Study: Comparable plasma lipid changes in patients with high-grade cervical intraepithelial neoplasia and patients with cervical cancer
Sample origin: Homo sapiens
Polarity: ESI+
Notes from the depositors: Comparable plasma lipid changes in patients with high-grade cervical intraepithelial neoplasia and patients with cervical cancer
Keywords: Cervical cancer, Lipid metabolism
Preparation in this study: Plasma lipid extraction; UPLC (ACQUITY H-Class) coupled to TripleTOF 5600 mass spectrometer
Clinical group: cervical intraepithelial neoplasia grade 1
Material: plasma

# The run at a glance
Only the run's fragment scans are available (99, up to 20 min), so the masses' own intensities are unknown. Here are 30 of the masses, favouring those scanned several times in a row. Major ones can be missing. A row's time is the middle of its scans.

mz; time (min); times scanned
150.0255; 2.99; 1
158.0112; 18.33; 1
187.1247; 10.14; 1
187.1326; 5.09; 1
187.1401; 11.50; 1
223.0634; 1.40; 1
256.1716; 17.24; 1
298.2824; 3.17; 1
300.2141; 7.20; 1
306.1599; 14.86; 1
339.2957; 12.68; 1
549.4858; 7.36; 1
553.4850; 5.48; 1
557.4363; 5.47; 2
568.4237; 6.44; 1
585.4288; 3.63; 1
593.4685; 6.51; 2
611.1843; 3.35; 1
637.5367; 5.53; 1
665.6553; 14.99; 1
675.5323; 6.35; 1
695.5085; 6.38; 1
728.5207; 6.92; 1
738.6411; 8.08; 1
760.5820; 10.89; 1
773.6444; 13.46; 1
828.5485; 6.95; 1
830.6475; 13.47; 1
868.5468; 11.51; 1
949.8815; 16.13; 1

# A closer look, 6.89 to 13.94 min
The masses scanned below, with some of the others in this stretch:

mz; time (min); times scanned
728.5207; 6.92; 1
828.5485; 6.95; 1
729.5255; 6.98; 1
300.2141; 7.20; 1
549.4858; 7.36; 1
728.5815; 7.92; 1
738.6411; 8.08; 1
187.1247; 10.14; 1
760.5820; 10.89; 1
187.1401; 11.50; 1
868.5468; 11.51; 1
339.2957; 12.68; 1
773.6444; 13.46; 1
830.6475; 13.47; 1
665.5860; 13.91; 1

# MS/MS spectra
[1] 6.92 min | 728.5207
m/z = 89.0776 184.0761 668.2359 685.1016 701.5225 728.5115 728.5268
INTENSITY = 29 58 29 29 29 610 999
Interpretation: C40H75NO8P+; most likely C40H74NO8P as [M+H]+. No structure assigned.

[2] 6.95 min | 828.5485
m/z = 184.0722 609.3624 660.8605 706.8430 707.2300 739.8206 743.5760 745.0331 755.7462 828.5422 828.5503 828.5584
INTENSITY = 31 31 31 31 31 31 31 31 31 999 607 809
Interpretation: Tentative composition C48H79NO8P+.

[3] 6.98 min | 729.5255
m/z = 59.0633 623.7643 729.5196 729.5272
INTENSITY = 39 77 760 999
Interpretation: Tentative composition C40H75NO8P+. What was isolated is the M+1 isotope of that ion.

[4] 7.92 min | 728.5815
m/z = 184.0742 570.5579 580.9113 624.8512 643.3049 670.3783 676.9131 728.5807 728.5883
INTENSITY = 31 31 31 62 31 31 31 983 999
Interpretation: Tentative composition C41H80N2O6P+. What was isolated is the M+1 isotope of that ion.

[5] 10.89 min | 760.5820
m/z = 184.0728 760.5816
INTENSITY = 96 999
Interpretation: Tentatively the lipid PC 34:1 (C42H82NO8P, [M+H]+).
Peaks:
184.0728 = C5H15NO4P+
760.5816 = C42H83NO8P+ precursor

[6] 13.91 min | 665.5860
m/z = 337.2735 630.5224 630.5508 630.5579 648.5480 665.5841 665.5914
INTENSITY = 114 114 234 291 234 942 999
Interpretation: Likely inorganic or metal-containing ion.

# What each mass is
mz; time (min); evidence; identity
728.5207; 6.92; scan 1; probably C40H74NO8P [M+H]+
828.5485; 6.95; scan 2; tentatively C48H79NO8P+
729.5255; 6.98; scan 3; perhaps an isotope peak of C40H75NO8P+
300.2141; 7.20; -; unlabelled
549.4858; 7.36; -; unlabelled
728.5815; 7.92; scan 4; perhaps an isotope peak of C41H80N2O6P+
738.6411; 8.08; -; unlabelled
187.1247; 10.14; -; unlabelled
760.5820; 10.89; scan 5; tentatively PC 34:1, C42H82NO8P [M+H]+
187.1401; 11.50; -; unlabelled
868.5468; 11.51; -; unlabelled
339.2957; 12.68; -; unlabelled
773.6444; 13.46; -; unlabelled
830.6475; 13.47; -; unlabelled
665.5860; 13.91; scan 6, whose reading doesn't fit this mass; unlabelled